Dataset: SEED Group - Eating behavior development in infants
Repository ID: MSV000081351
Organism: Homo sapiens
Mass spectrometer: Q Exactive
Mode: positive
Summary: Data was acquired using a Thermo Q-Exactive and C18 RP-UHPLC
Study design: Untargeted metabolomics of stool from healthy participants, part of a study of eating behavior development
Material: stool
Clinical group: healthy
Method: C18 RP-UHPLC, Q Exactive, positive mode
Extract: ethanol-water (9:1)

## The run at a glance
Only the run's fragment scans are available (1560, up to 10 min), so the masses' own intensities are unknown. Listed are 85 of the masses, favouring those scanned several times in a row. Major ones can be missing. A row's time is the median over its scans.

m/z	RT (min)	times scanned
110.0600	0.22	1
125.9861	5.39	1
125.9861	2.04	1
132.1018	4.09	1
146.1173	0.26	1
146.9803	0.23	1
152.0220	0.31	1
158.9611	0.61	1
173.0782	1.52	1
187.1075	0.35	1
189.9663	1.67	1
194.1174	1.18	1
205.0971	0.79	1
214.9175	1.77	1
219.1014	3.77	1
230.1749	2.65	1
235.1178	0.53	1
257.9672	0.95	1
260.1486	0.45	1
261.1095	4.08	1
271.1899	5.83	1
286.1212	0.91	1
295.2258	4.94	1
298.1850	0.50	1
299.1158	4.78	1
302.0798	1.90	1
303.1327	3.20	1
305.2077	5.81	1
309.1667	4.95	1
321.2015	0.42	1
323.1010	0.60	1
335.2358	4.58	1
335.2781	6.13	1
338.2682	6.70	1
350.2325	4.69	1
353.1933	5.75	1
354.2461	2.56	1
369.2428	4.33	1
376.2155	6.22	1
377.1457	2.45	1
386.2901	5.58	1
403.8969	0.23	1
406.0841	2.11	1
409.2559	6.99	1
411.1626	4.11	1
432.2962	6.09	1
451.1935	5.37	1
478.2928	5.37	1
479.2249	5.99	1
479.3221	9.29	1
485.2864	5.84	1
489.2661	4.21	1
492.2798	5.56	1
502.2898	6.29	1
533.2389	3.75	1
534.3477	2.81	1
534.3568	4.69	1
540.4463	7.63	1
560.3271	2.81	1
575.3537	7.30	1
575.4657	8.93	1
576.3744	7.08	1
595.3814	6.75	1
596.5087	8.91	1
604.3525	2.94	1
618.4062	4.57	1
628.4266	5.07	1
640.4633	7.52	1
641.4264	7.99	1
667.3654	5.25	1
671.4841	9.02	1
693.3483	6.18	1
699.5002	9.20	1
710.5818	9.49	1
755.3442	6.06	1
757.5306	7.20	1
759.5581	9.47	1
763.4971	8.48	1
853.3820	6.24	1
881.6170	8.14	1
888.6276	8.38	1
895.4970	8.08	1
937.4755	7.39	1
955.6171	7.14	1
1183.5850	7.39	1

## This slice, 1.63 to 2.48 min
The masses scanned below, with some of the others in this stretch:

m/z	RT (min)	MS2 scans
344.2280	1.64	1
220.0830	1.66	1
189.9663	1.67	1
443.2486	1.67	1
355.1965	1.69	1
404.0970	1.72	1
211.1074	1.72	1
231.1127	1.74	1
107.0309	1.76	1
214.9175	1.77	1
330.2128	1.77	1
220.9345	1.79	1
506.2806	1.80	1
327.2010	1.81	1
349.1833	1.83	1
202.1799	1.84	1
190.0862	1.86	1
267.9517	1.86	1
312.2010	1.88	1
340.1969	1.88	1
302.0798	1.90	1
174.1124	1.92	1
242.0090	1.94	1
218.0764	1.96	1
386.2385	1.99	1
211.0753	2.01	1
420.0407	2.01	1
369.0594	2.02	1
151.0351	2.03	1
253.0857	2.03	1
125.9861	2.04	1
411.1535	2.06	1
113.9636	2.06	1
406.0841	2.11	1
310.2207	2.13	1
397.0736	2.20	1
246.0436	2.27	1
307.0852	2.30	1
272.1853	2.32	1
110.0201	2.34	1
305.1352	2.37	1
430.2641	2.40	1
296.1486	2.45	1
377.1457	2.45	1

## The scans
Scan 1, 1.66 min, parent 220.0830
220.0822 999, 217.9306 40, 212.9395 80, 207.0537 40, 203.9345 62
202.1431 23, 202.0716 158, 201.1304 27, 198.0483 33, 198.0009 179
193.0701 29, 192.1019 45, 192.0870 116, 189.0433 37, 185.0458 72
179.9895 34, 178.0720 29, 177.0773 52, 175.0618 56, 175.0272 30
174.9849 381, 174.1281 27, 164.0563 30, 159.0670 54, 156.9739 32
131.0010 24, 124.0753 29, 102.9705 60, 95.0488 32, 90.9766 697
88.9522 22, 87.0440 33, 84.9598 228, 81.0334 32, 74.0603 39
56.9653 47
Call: Best ion formula, uncertain: C9H10N5O2+. This scan alone may not settle the call. Some main peaks are unassigned, so the spectrum may be mixed.

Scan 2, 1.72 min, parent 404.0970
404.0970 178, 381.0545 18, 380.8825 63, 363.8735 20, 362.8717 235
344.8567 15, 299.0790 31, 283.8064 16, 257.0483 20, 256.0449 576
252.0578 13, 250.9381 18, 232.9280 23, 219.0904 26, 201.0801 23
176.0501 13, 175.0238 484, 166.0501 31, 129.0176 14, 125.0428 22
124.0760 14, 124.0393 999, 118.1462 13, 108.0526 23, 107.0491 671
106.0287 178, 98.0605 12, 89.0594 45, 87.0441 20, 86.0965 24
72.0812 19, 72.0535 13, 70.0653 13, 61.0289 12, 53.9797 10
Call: Level 4: C19H18NO9+.
Peak formulas, by exact mass: 89.0594 C4H9O2+; 107.0491 C7H7O+; 175.0238 C6H7O6+; 256.0449 C10H10NO7+; 404.0970 C19H18NO9+ precursor

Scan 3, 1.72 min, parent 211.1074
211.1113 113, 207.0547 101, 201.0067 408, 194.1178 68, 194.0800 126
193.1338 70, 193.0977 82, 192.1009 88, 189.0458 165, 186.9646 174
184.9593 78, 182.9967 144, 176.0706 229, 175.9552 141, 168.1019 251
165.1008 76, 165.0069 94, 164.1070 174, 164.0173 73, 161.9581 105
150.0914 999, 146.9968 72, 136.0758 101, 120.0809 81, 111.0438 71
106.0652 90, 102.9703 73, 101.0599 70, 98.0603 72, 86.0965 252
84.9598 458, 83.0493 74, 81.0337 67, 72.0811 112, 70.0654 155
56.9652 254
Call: Ion C10H15N2O3+, likely [M+H]+ of C10H14N2O3; structure open.

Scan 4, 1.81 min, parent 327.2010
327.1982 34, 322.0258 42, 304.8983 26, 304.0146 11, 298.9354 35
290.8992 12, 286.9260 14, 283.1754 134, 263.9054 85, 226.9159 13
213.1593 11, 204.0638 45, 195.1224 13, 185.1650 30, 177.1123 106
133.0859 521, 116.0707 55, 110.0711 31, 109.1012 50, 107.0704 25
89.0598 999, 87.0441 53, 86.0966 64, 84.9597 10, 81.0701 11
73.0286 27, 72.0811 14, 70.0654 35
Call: C14H30O8, seen as [M+H]+; assigned to heptaethylene glycol, OCCOCCOCCOCCOCCOCCOCCO. (p = 0.96).
Chance of each structure for C14H30O8 [M+H]+: 0.96 heptaethylene glycol, OCCOCCOCCOCCOCCOCCOCCO; 0.04 none of these
Peak formulas, by exact mass: 87.0441 C4H7O2+; 89.0598 C4H9O2+; 109.1012 C8H13+; 177.1123 C8H17O4+; 283.1754 C12H27O7+ (loss of C2H4O); 327.1982 C14H31O8+ precursor

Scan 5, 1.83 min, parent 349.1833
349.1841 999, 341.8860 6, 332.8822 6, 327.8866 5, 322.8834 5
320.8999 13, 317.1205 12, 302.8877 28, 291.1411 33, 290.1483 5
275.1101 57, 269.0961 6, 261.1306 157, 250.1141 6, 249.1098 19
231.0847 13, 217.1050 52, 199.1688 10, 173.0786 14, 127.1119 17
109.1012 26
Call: Comes out with scan 4, and the two masses fit one molecule, C14H30O8, as [M+H]+ there and [M+Na]+ here. So this ion is probably C14H30NaO8+.
Peak formulas, by exact mass: 109.1012 C8H13+; 127.1119 C8H15O+; 173.0786 C6H14NaO4+; 199.1688 C12H23O2+; 217.1050 C8H18NaO5+; 231.0847 C8H16NaO6+; 261.1306 C10H22NaO6+ (loss of C4H8O2); 275.1101 C10H20NaO7+ (loss of C4H10O); 291.1411 C11H24NaO7+ (loss of C3H6O); 349.1841 C14H30NaO8+ precursor

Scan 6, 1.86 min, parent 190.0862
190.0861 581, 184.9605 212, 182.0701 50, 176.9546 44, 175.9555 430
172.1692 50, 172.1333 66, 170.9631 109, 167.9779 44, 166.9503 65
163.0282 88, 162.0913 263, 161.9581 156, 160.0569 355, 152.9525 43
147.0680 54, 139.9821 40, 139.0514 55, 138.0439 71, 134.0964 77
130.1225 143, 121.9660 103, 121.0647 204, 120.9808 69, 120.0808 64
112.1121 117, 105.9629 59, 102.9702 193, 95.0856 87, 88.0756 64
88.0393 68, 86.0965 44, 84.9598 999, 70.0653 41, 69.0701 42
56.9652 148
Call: Best ion formula, uncertain: C11H12NO2+. Another ion of the same compound would help confirm this. Some main peaks are unassigned, so the spectrum may be mixed.

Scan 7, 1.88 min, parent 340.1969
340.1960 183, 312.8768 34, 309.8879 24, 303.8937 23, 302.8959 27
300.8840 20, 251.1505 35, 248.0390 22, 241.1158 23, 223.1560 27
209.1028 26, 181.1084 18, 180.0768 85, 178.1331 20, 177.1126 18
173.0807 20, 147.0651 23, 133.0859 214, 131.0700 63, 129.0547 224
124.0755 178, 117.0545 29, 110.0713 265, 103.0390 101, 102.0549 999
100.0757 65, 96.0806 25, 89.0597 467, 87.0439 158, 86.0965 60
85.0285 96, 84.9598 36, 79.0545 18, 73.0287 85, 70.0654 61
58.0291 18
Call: Ion C14H30NO8+, likely [M+H]+ of C14H29NO8; structure open. This scan alone may not settle the call. (p = 0.86).
Chance of each structure for C14H29NO8 [M+H]+: 0.25 NC(=O)COCCOCCOCCOCCOCCOCCO; 0.15 CNC(=O)OCCOCCOCCOCCOCCOCCO; 0.14 NCC(=O)OCCOCCOCCOCCOCCOCCO; 0.46 none of these
Peak formulas, by exact mass: 70.0654 C4H8N+; 73.0287 C3H5O2+; 85.0285 C4H5O2+; 86.0965 C5H12N+; 87.0439 C4H7O2+; 89.0597 C4H9O2+; 100.0757 C5H10NO+; 102.0549 C4H8NO2+; 103.0390 C4H7O3+; 124.0755 C7H10NO+; 129.0547 C6H9O3+; 131.0700 C6H11O3+; 340.1960 C14H30NO8+ precursor

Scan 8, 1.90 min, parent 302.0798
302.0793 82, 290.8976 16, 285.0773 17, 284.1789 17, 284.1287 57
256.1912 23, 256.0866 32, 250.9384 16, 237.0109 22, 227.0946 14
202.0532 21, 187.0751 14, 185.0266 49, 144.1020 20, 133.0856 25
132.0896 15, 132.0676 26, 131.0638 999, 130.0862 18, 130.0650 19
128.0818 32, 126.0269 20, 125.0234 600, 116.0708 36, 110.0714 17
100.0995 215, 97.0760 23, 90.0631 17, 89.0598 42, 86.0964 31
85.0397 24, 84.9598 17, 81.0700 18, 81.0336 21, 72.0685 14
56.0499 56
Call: Likely CNC(=C[N+](=O)[O-])NCCSCc1ccc(C(=O)O)o1 (C11H15N3O5S, [M+H]+). (p = 0.75).
Chance of each structure for C11H15N3O5S [M+H]+: 0.75 CNC(=C[N+](=O)[O-])NCCSCc1ccc(C(=O)O)o1; 0.25 none of these
Peak formulas, by exact mass: 56.0499 C3H6N+; 89.0598 C4H9O2+; 125.0234 C6H5O3+; 131.0638 C5H11N2S+; 185.0266 C8H9O3S+; 302.0793 C11H16N3O5S+ precursor

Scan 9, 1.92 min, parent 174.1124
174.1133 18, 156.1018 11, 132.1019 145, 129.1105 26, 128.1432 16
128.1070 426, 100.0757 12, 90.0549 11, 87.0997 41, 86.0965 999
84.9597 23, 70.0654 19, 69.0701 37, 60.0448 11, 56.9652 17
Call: [M+H]+ of C8H15NO3; a weak lead is N-acetyl-l-leucine, CC(=O)NC(CC(C)C)C(=O)O or something close to it. (p = 0.63).
Peak formulas, by exact mass: 86.0965 C5H12N+ (loss of C3H4O3); 128.1070 C7H14NO+ (loss of CH2O2); 132.1019 C6H14NO2+ (loss of C2H2O); 174.1133 C8H16NO3+ precursor

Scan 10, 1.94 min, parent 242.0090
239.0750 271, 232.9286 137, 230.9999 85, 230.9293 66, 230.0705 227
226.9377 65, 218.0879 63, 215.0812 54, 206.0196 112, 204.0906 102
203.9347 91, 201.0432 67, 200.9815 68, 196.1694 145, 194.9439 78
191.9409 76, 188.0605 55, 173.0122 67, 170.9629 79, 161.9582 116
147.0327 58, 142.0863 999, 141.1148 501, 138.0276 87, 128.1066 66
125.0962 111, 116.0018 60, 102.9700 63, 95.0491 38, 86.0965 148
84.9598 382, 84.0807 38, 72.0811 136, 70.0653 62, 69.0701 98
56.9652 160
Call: No formula scored well. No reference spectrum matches.

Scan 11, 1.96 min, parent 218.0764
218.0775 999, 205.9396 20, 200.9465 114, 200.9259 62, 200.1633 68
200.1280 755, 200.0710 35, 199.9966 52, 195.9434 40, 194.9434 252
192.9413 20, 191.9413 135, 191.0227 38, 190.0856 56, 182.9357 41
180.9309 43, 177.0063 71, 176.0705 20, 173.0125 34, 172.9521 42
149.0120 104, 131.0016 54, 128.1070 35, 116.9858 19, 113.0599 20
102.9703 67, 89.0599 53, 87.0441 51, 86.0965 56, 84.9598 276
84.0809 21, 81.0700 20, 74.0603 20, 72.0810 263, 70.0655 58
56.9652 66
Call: Appears at about the same time as scan 9, and the two masses fit one molecule, C8H15NO3, as [M+H]+ there and [M+2Na-H]+ here. Without that clue: By mass alone: 89.0599 C4H9O2+, 87.0441 C4H7O2+. No formula scored well. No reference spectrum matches.

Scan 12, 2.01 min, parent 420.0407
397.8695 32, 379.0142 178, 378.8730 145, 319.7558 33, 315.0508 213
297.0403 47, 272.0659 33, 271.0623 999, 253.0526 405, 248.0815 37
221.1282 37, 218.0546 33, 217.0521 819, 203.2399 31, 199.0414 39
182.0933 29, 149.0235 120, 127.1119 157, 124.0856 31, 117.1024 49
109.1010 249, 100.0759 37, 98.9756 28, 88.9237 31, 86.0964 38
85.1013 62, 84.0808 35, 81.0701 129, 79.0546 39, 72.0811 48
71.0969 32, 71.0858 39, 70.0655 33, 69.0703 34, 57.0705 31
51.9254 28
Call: By mass alone: 127.1119 C8H15O+, 109.1010 C8H13+, 85.1013 C6H13+, 81.0701 C6H9+. No formula scored well. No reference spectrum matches.

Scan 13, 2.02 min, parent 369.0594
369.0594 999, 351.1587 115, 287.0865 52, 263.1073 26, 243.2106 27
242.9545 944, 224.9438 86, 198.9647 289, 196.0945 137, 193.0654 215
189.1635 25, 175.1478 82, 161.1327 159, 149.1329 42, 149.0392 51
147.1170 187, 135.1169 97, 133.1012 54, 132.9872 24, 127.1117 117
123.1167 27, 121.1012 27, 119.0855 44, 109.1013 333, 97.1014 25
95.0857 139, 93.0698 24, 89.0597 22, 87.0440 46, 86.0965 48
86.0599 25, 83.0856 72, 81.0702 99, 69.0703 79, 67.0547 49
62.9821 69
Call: By mass alone: 161.1327 C12H17+, 147.1170 C11H15+, 135.1169 C10H15+, 127.1117 C8H15O+, 109.1013 C8H13+, 95.0857 C7H11+, 86.0965 C5H12N+, 83.0856 C6H11+, 81.0702 C6H9+, 69.0703 C5H9+, 67.0547 C5H7+. Tentative formulas, best first: C14H18KO9+ 0.08. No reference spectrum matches.

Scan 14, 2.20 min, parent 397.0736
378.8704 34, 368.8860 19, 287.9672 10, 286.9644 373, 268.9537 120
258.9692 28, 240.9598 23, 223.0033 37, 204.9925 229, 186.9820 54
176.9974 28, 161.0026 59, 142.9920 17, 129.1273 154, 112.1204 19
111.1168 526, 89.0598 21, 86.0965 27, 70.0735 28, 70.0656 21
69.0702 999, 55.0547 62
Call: By mass alone: 129.1273 C8H17O+, 111.1168 C8H15+, 69.0702 C5H9+, 55.0547 C4H7+. No formula scored well. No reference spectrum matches.

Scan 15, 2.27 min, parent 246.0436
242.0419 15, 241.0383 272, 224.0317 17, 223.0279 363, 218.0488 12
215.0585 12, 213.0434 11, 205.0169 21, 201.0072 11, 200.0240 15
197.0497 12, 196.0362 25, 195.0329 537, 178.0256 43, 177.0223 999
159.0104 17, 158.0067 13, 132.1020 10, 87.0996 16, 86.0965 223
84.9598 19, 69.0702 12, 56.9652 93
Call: Probably not a sample metabolite as such: calcium adduct ion, CaC11H12NO3+. (p = 0.63)

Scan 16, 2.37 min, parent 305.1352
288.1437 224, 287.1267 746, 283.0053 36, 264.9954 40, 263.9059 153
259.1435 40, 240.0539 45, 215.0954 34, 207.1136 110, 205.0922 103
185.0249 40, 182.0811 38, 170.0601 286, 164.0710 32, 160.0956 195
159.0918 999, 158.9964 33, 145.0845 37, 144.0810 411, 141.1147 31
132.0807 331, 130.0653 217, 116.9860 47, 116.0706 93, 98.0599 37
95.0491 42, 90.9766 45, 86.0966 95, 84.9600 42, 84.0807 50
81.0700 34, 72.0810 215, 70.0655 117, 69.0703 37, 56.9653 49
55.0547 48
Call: By mass alone: 116.0706 C5H10NO2+, 86.0966 C5H12N+, 84.0807 C5H10N+, 72.0810 C4H10N+, 70.0655 C4H8N+. No formula scored well. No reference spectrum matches.

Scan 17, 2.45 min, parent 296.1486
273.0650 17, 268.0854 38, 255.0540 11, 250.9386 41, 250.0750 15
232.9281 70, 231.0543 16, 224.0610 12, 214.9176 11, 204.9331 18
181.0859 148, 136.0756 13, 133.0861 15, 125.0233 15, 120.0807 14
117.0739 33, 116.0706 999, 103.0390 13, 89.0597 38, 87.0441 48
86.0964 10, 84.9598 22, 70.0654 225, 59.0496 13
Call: Ion C15H22NO5+, likely [M+H]+ of C15H21NO5; structure open. (p = 0.73).
Peak formulas, by exact mass: 70.0654 C4H8N+; 87.0441 C4H7O2+; 116.0706 C5H10NO2+; 181.0859 C10H13O3+

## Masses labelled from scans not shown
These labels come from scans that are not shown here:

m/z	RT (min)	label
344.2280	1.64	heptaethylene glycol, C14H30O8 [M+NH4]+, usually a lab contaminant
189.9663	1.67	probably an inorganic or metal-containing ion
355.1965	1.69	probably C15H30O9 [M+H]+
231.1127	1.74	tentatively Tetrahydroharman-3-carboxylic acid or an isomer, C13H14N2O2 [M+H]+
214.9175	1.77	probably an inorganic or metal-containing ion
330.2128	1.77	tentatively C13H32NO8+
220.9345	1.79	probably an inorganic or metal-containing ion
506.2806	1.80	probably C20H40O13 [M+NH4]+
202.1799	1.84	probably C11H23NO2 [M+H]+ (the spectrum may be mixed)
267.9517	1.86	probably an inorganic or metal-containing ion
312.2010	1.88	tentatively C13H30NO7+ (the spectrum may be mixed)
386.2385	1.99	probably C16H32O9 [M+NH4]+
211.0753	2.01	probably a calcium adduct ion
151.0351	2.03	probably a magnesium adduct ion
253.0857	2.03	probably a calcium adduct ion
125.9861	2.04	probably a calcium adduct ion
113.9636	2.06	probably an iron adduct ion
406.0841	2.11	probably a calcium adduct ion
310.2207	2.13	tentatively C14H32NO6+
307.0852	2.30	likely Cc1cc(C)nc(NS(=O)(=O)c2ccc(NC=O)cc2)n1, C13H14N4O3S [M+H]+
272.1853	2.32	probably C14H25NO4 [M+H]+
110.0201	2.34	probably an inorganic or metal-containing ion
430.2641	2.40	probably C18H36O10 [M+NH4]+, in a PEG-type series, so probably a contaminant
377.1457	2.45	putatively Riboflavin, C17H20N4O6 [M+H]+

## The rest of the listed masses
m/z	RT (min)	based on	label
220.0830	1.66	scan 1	tentatively C9H10N5O2+ (the spectrum may be mixed)
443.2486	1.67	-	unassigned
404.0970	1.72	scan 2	C19H18NO9+
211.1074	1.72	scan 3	probably C10H14N2O3 [M+H]+
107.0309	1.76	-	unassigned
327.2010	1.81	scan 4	heptaethylene glycol, C14H30O8 [M+H]+, usually a lab contaminant
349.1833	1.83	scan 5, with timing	probably [M+Na]+ of the molecule that gives 327.2010 (heptaethylene glycol), usually a lab contaminant
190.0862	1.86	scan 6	tentatively C11H12NO2+ (the spectrum may be mixed)
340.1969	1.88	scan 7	probably C14H29NO8 [M+H]+
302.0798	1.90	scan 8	likely CNC(=C[N+](=O)[O-])NCCSCc1ccc(C(=O)O)o1, C11H15N3O5S [M+H]+
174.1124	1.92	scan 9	tentatively N-acetyl-l-leucine or an isomer, C8H15NO3 [M+H]+
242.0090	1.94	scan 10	unassigned
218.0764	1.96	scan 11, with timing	probably [M+2Na-H]+ of the molecule that gives 174.1124 (tentatively N-acetyl-l-leucine or an isomer)
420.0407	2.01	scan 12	unassigned
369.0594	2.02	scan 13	unassigned
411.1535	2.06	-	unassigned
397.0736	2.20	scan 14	unassigned
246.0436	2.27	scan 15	probably a calcium adduct ion
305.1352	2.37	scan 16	unassigned
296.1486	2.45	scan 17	probably C15H21NO5 [M+H]+

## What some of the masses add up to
- At 1.81 min, 2 masses probably come from one molecule, heptaethylene glycol (C14H30O8), usually a lab contaminant: 327.2010 [M+H]+ and 349.1833 [M+Na]+.
- At 1.92 min, 2 masses probably come from one molecule, tentatively N-acetyl-l-leucine or an isomer (C8H15NO3): 174.1124 [M+H]+ and 218.0764 [M+2Na-H]+.